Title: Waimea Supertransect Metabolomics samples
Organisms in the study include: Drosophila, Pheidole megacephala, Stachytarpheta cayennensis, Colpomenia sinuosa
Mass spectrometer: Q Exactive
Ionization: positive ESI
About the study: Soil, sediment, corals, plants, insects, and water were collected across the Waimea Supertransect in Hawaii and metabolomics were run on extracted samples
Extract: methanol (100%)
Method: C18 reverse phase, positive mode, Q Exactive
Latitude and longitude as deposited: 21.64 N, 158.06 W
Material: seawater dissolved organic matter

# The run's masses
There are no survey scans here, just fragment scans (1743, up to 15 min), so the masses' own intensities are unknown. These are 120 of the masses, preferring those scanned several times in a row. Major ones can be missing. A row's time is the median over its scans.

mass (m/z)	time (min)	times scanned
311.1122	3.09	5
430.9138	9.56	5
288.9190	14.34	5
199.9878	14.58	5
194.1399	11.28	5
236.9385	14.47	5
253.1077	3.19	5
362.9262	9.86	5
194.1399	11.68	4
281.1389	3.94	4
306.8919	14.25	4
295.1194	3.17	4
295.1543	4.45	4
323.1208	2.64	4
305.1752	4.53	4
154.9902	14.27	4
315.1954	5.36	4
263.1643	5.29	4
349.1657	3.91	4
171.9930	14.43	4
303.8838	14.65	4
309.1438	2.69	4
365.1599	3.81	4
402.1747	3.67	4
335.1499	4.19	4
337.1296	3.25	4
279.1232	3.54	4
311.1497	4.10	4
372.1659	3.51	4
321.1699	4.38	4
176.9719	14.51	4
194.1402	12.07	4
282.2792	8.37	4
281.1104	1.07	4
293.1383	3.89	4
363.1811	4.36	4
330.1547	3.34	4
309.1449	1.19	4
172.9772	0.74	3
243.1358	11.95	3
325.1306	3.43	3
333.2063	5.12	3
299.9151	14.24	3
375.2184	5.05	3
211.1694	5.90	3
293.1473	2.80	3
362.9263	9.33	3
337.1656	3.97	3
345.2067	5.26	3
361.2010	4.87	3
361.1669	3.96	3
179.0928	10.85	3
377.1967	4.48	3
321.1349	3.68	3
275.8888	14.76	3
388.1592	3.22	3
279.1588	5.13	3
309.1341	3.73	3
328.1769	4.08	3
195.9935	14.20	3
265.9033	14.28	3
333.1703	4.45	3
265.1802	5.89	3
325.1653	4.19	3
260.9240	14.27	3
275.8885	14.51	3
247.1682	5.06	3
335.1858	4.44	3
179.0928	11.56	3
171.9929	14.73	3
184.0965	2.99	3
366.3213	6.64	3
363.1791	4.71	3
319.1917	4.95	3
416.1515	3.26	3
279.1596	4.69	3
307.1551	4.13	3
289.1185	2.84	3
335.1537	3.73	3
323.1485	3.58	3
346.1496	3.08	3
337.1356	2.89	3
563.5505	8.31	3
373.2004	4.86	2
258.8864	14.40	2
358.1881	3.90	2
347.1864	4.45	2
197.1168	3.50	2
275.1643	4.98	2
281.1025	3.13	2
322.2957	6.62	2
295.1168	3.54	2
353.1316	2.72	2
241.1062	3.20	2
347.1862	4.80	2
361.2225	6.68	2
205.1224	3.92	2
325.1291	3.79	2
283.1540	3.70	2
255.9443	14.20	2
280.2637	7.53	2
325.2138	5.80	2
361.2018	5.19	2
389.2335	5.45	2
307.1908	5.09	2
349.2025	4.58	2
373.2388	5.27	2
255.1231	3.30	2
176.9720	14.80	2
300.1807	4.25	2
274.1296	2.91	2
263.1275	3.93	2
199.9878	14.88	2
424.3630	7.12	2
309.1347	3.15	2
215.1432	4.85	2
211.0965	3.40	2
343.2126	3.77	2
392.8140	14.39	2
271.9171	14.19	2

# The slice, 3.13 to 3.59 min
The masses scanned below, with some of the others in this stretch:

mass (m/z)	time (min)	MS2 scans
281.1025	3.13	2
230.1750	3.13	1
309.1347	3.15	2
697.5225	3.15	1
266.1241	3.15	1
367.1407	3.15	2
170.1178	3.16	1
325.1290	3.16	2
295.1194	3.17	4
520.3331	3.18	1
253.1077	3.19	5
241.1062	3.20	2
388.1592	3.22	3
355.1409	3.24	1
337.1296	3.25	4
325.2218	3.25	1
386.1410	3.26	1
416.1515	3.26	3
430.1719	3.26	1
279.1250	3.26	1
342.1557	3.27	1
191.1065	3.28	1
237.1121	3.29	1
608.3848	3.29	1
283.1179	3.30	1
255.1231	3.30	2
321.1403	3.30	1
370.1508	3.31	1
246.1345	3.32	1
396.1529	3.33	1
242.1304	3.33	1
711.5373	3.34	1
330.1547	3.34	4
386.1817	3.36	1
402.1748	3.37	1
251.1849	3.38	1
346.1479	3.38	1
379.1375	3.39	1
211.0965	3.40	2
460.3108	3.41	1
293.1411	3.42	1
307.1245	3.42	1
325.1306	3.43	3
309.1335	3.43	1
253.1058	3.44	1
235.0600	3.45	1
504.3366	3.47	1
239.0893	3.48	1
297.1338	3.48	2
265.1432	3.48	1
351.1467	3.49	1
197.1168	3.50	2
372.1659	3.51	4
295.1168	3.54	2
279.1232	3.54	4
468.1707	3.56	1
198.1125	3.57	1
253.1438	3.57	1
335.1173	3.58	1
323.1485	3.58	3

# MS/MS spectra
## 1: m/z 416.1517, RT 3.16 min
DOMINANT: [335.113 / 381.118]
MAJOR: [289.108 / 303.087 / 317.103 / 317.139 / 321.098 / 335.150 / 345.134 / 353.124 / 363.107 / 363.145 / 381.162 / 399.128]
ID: Ion C18H26NO10+, likely [M+NH4]+ of C18H22O10; structure open.
Fragment ions:
289.108 C16H17O5+
303.087 C16H15O6+
317.103 C17H17O6+
321.098 C16H17O7+
335.113 C17H19O7+
353.124 C17H21O8+
363.107 C18H19O8+
381.118 C18H21O9+
399.128 C18H23O10+

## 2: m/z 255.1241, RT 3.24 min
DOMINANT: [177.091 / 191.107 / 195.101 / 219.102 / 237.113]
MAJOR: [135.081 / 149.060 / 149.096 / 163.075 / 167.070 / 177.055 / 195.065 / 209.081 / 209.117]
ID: Ion C13H19O5+, likely [M+H]+ of C13H18O5; structure open.
Fragment ions:
135.081 C9H11O+
149.060 C9H9O2+
149.096 C10H13O+
163.075 C10H11O2+
167.070 C9H11O3+
177.055 C10H9O3+
177.091 C11H13O2+
191.107 C12H15O2+
195.065 C10H11O4+
195.101 C11H15O3+
209.081 C11H13O4+
209.117 C12H17O3+
219.102 C13H15O3+
237.113 C13H17O4+

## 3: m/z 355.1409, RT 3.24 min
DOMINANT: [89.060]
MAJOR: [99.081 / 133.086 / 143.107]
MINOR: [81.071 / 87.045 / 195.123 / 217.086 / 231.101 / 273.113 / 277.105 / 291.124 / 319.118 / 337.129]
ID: Ion C17H23O8+, likely [M+H]+ of C17H22O8; structure open.
Fragment ions:
81.071 C6H9+
87.045 C4H7O2+
89.060 C4H9O2+
99.081 C6H11O+
133.086 C6H13O3+
143.107 C8H15O2+
217.086 C13H13O3+
273.113 C16H17O4+
291.124 C16H19O5+
319.118 C17H19O6+
337.129 C17H21O7+

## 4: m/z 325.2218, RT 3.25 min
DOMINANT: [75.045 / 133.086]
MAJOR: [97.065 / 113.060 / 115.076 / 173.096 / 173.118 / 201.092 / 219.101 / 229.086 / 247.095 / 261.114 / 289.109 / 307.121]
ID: Best ion formula, uncertain: C15H33O7+.

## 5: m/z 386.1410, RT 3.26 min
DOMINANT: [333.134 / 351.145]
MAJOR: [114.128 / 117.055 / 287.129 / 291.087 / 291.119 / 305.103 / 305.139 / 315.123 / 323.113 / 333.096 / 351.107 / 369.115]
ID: Reads as metal adduct ion.

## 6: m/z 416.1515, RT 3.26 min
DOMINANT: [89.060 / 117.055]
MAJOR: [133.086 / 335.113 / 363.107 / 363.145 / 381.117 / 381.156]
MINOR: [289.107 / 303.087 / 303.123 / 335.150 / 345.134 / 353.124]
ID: Ion C18H26NO10+, likely [M+NH4]+ of C18H22O10; structure open.
Fragment ions:
89.060 C4H9O2+
117.055 C5H9O3+
133.086 C6H13O3+
289.107 C16H17O5+
303.087 C16H15O6+
303.123 C17H19O5+
335.113 C17H19O7+
353.124 C17H21O8+
363.107 C18H19O8+
381.117 C18H21O9+

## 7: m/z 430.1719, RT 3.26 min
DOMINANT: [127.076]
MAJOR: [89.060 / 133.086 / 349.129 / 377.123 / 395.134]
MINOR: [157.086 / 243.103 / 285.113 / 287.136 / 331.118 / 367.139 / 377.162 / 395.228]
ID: Ion C19H28NO10+, likely [M+NH4]+ of C19H24O10; structure open.
Fragment ions:
89.060 C4H9O2+
127.076 C7H11O2+
133.086 C6H13O3+
157.086 C8H13O3+
285.113 C17H17O4+
287.136 C10H23O9+
331.118 C18H19O6+
349.129 C18H21O7+
367.139 C18H23O8+
377.123 C19H21O8+
395.134 C19H23O9+

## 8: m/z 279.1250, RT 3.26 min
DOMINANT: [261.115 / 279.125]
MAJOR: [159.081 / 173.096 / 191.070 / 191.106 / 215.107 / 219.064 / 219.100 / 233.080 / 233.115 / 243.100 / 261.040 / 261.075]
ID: Reads as metal adduct ion.

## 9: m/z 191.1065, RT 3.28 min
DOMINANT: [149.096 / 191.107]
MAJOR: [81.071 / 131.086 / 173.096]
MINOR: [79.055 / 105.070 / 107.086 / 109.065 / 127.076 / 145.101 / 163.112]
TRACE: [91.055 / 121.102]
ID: Ion formula C12H15O2+; adduct and structure open.
Fragment ions:
79.055 C6H7+
81.071 C6H9+
91.055 C7H7+
105.070 C8H9+
107.086 C8H11+
109.065 C7H9O+
121.102 C9H13+
127.076 C7H11O2+
131.086 C10H11+
145.101 C11H13+
149.096 C10H13O+
163.112 C11H15O+
173.096 C12H13O+
191.107 precursor

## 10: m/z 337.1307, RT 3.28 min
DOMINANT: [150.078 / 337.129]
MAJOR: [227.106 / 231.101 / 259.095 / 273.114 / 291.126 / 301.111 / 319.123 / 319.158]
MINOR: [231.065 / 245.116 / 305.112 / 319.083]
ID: Comes out with scan 3, and together they fit one molecule, C17H22O8, as [M+H]+ there and [M+H-H2O]+ here. The ion is then C17H21O7+.
Fragment ions:
231.065 C13H11O4+
231.101 C14H15O3+
273.114 C16H17O4+
337.129 precursor

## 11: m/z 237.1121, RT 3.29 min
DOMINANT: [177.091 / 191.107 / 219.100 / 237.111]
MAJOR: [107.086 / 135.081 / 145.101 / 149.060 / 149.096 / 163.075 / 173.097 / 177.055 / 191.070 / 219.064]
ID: Elutes with scan 2, and together they fit one molecule, C13H18O5, as [M+H]+ there and [M+H-H2O]+ here. Going by this scan only: Losses from the precursor: CH2O2 to 191.107, C2H6O to 191.070, C2H4O2 to 177.091, CH2O2 + H2O to 173.097. Fragments with one fitting formula: 145.101 C11H13+, 107.086 C8H11+.

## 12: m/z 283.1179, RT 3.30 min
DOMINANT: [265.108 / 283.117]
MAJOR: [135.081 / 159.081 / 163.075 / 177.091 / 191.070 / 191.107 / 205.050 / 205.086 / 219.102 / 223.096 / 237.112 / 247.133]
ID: [M+H]+ of C14H18O6; a weak lead is CC1CCC2C(=O)C(=O)OC3OC4(C)CCC1C32OO4 or something close to it.
Fragment ions:
135.081 C9H11O+
159.081 C11H11O+
163.075 C10H11O2+
177.091 C11H13O2+
191.070 C11H11O3+
191.107 C12H15O2+
205.050 C11H9O4+
205.086 C12H13O3+
219.102 C13H15O3+
237.112 C13H17O4+
265.108 C14H17O5+
283.117 precursor
Candidates for C14H18O6 [M+H]+, with the chance of each:
CC1CCC2C(=O)C(=O)OC3OC4(C)CCC1C32OO4, p=21%
none of these, p=79%

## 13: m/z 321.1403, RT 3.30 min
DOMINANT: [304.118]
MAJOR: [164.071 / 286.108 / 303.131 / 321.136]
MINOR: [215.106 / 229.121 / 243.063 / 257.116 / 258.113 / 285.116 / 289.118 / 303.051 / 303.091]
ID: Reads as metal adduct ion.

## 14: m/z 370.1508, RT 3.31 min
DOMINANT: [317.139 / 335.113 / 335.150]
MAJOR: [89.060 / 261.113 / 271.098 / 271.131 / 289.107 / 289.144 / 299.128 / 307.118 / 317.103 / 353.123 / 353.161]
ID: Ion C17H24NO8+, likely [M+NH4]+ of C17H20O8; structure open.
Fragment ions:
89.060 C4H9O2+
261.113 C15H17O4+
271.098 C16H15O4+
289.107 C16H17O5+
307.118 C16H19O6+
317.103 C17H17O6+
335.113 C17H19O7+
353.123 C17H21O8+

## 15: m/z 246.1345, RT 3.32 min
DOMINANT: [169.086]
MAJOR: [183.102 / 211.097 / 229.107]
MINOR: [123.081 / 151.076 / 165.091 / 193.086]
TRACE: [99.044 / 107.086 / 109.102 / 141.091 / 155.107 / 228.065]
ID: Ion C11H20NO5+, likely [M+NH4]+ of C11H16O5; structure open.
Fragment ions:
99.044 C5H7O2+
107.086 C8H11+
109.102 C8H13+
123.081 C8H11O+
141.091 C8H13O2+
151.076 C9H11O2+
155.107 C9H15O2+
165.091 C10H13O2+
169.086 C9H13O3+
183.102 C10H15O3+
193.086 C11H13O3+
211.097 C11H15O4+
229.107 C11H17O5+

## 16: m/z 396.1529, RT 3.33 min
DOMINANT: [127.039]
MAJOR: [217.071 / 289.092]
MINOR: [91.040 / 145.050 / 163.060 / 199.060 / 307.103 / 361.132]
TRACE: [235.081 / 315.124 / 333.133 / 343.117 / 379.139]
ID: Ion C15H26NO11+, likely [M+NH4]+ of C15H22O11; structure open.
Fragment ions:
91.040 C3H7O3+
127.039 C6H7O3+
145.050 C6H9O4+
163.060 C6H11O5+
199.060 C9H11O5+
217.071 C9H13O6+
235.081 C9H15O7+
289.092 C12H17O8+
307.103 C12H19O9+
Candidates for C15H22O11 [M+NH4]+, with the chance of each:
CC(O)C(=O)OC(C)C(=O)OC(C)C(=O)OC(C)C(=O)OC(C)C(=O)O, p=18%
none of these, p=82%

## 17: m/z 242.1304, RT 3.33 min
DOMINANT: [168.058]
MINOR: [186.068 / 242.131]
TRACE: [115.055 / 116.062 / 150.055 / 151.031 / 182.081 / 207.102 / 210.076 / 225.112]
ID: threo-Dihydrobupropion, CC(NC(C)(C)C)C(O)c1cccc(Cl)c1; C13H20ClNO, [M+H]+. No standard was run. Class: Benzene and substituted derivatives.
Fragment ions:
168.058 C9H11ClN+
186.068 C9H13ClNO+ from *NC(C)C(O)c1cccc(Cl)c1
242.131 precursor
Candidates for C13H20ClNO [M+H]+, with the chance of each:
threo-Dihydrobupropion, CC(NC(C)(C)C)C(O)c1cccc(Cl)c1, p=93%
none of these, p=7%

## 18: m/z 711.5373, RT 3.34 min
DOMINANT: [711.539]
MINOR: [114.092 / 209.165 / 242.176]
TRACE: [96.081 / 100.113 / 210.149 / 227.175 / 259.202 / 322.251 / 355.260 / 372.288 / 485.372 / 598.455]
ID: Ion C37H71N6O7+, likely [M+H]+ of C37H70N6O7; structure open.
Fragment ions:
96.081 C6H10N+
100.113 C6H14N+
114.092 C6H12NO+
209.165 C12H21N2O+
210.149 C12H20NO2+
242.176 C13H24NO3+
259.202 C13H27N2O3+
322.251 C18H32N3O2+
372.288 C19H38N3O4+
485.372 C25H49N4O5+
598.455 C31H60N5O6+
711.539 precursor
Candidates for C37H70N6O7 [M+H]+, with the chance of each:
COC(=O)CCCCCNC(=O)CCCCCNC(=O)CCCCCNC(=O)CCCCCNC(=O)CCCCCNC(=O)CCCCCN (in silico), p=17%
none of these, p=83%

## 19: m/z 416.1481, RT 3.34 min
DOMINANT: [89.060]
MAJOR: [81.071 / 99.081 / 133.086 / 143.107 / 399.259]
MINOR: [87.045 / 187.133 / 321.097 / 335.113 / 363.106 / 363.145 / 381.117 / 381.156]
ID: Fragments with one fitting formula: 89.060 C4H9O2+, 87.045 C4H7O2+, 81.071 C6H9+.

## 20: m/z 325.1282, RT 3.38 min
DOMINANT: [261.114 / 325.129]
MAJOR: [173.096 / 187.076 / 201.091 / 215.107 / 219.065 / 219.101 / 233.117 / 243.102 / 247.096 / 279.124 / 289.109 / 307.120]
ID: Ion formula C16H21O7+; adduct and structure open.
Fragment ions:
173.096 C12H13O+
187.076 C12H11O2+
201.091 C13H13O2+
215.107 C14H15O2+
219.065 C12H11O4+
233.117 C14H17O3+
243.102 C15H15O3+
247.096 C14H15O4+
261.114 C15H17O4+
279.124 C15H19O5+
289.109 C16H17O5+
307.120 C16H19O6+
325.129 precursor

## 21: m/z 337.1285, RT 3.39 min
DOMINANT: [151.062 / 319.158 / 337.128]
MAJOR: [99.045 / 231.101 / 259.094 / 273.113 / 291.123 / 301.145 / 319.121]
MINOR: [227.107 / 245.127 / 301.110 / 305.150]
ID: Elutes with scan 3, and together they fit one molecule, C17H22O8, as [M+H]+ there and [M+H-H2O]+ here. So this ion is probably C17H21O7+.
Fragment ions:
99.045 C5H7O2+
151.062 C5H11O5+
227.107 C15H15O2+
231.101 C14H15O3+
273.113 C16H17O4+
291.123 C16H19O5+
301.110 C17H17O5+
319.121 C17H19O6+
337.128 precursor

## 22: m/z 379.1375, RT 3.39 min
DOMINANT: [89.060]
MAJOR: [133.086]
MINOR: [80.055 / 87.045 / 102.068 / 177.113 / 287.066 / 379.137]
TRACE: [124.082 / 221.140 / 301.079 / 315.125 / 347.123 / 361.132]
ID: Ion formula C19H23O8+; adduct and structure open.
Fragment ions:
87.045 C4H7O2+
89.060 C4H9O2+
133.086 C6H13O3+
177.113 C8H17O4+
315.125 C18H19O5+
361.132 C19H21O7+
379.137 precursor

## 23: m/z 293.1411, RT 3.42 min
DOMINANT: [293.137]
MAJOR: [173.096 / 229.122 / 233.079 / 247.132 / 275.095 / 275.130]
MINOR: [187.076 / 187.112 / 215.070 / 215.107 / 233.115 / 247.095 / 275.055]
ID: Reads as metal adduct ion.

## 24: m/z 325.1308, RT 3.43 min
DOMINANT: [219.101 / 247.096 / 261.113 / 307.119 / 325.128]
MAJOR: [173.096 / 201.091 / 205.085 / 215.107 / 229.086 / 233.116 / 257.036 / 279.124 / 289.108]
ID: Ion C16H21O7+, likely [M+H]+ of C16H20O7; structure open.
Fragment ions:
173.096 C12H13O+
201.091 C13H13O2+
215.107 C14H15O2+
219.101 C13H15O3+
229.086 C14H13O3+
247.096 C14H15O4+
261.113 C15H17O4+
279.124 C15H19O5+
289.108 C16H17O5+
307.119 C16H19O6+
325.128 precursor

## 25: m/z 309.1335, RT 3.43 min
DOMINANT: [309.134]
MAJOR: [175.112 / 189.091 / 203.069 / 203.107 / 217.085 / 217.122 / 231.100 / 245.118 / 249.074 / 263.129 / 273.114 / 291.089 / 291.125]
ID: Ion C16H21O6+, likely [M+H]+ of C16H20O6; structure open.
Fragment ions:
175.112 C12H15O+
189.091 C12H13O2+
203.107 C13H15O2+
217.122 C14H17O2+
245.118 C15H17O3+
263.129 C15H19O4+
273.114 C16H17O4+
291.125 C16H19O5+
309.134 precursor

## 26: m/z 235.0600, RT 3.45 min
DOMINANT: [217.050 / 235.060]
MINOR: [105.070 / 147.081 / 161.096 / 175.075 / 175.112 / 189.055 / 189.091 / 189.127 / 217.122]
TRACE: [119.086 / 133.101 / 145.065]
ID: Ion formula C12H11O5+; adduct and structure open.
Fragment ions:
105.070 C8H9+
119.086 C9H11+
145.065 C10H9O+
147.081 C10H11O+
189.055 C11H9O3+
217.050 C12H9O4+
235.060 precursor

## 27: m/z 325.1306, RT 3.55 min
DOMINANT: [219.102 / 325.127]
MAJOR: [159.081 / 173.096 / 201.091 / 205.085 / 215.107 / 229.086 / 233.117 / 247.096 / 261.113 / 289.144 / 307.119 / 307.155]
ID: Ion C16H21O7+, likely [M+H]+ of C16H20O7; structure open.
Fragment ions:
159.081 C11H11O+
173.096 C12H13O+
201.091 C13H13O2+
215.107 C14H15O2+
219.102 C13H15O3+
229.086 C14H13O3+
233.117 C14H17O3+
247.096 C14H15O4+
261.113 C15H17O4+
307.119 C16H19O6+
325.127 precursor

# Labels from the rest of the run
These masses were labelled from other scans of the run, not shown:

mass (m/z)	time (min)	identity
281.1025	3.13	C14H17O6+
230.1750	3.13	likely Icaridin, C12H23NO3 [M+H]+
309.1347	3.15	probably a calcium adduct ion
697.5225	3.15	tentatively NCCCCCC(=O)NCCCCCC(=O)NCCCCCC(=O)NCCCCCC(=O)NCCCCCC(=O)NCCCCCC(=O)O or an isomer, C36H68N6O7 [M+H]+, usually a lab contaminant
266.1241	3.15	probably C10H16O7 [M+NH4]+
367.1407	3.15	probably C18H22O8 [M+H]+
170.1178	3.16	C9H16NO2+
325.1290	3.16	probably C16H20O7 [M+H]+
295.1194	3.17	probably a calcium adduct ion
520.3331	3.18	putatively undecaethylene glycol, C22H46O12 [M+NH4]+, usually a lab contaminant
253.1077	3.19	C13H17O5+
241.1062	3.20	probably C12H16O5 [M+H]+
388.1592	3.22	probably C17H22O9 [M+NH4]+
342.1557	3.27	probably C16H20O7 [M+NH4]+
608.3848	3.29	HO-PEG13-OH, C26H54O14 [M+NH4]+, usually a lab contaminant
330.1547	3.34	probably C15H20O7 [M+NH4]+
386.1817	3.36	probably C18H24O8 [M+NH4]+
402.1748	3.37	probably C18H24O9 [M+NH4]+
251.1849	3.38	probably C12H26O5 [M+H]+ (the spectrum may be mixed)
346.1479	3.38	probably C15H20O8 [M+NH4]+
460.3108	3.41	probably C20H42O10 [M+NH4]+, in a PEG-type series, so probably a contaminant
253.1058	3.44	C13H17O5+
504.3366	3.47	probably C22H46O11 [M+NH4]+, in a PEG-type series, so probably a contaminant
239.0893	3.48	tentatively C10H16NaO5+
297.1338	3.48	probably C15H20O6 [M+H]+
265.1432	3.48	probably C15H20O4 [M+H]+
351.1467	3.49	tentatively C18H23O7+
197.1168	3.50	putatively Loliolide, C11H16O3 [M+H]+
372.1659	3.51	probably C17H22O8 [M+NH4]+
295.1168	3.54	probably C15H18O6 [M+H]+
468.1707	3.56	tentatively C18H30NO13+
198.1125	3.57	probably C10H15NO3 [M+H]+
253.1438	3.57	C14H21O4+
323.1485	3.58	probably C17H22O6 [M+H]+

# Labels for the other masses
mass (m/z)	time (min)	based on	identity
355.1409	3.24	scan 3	probably C17H22O8 [M+H]+
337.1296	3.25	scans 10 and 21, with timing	probably [M+H-H2O]+ of the molecule that gives 355.1409 (C17H22O8)
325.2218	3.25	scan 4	tentatively C15H33O7+
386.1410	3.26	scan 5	probably a metal adduct ion
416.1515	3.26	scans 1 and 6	probably C18H22O10 [M+NH4]+
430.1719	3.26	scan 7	probably C19H24O10 [M+NH4]+
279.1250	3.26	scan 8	probably a metal adduct ion
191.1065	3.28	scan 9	C12H15O2+
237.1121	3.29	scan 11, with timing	probably [M+H-H2O]+ of the molecule that gives 255.1231 (C13H18O5)
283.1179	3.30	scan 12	tentatively CC1CCC2C(=O)C(=O)OC3OC4(C)CCC1C32OO4 or an isomer, C14H18O6 [M+H]+
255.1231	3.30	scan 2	probably C13H18O5 [M+H]+
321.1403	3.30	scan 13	probably a metal adduct ion
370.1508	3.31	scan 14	probably C17H20O8 [M+NH4]+
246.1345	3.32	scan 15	probably C11H16O5 [M+NH4]+
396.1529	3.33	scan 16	probably C15H22O11 [M+NH4]+
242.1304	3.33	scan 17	threo-Dihydrobupropion, C13H20ClNO [M+H]+
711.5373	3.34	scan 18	probably C37H70N6O7 [M+H]+
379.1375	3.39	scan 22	C19H23O8+
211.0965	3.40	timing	probably [M+H-H2O]+ of the molecule that gives 246.1345 (C11H16O5)
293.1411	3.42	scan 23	probably a metal adduct ion
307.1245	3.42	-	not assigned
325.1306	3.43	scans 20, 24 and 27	probably C16H20O7 [M+H]+
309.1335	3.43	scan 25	probably C16H20O6 [M+H]+
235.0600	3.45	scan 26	C12H11O5+
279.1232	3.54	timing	probably [M+H-H2O]+ of the molecule that gives 297.1338 (C15H20O6)
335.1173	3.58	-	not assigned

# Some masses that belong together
- At 3.24 min, 2 masses probably come from one molecule, C17H22O8: 355.1409 [M+H]+ and 337.1296 [M+H-H2O]+.
- At 3.30 min, 2 masses probably come from one molecule, C13H18O5: 255.1231 [M+H]+ and 237.1121 [M+H-H2O]+.
- At 3.32 min, 2 masses probably come from one molecule, C11H16O5: 246.1345 [M+NH4]+ and 211.0965 [M+H-H2O]+.
- At 3.48 min, 2 masses probably come from one molecule, C15H20O6: 297.1338 [M+H]+ and 279.1232 [M+H-H2O]+.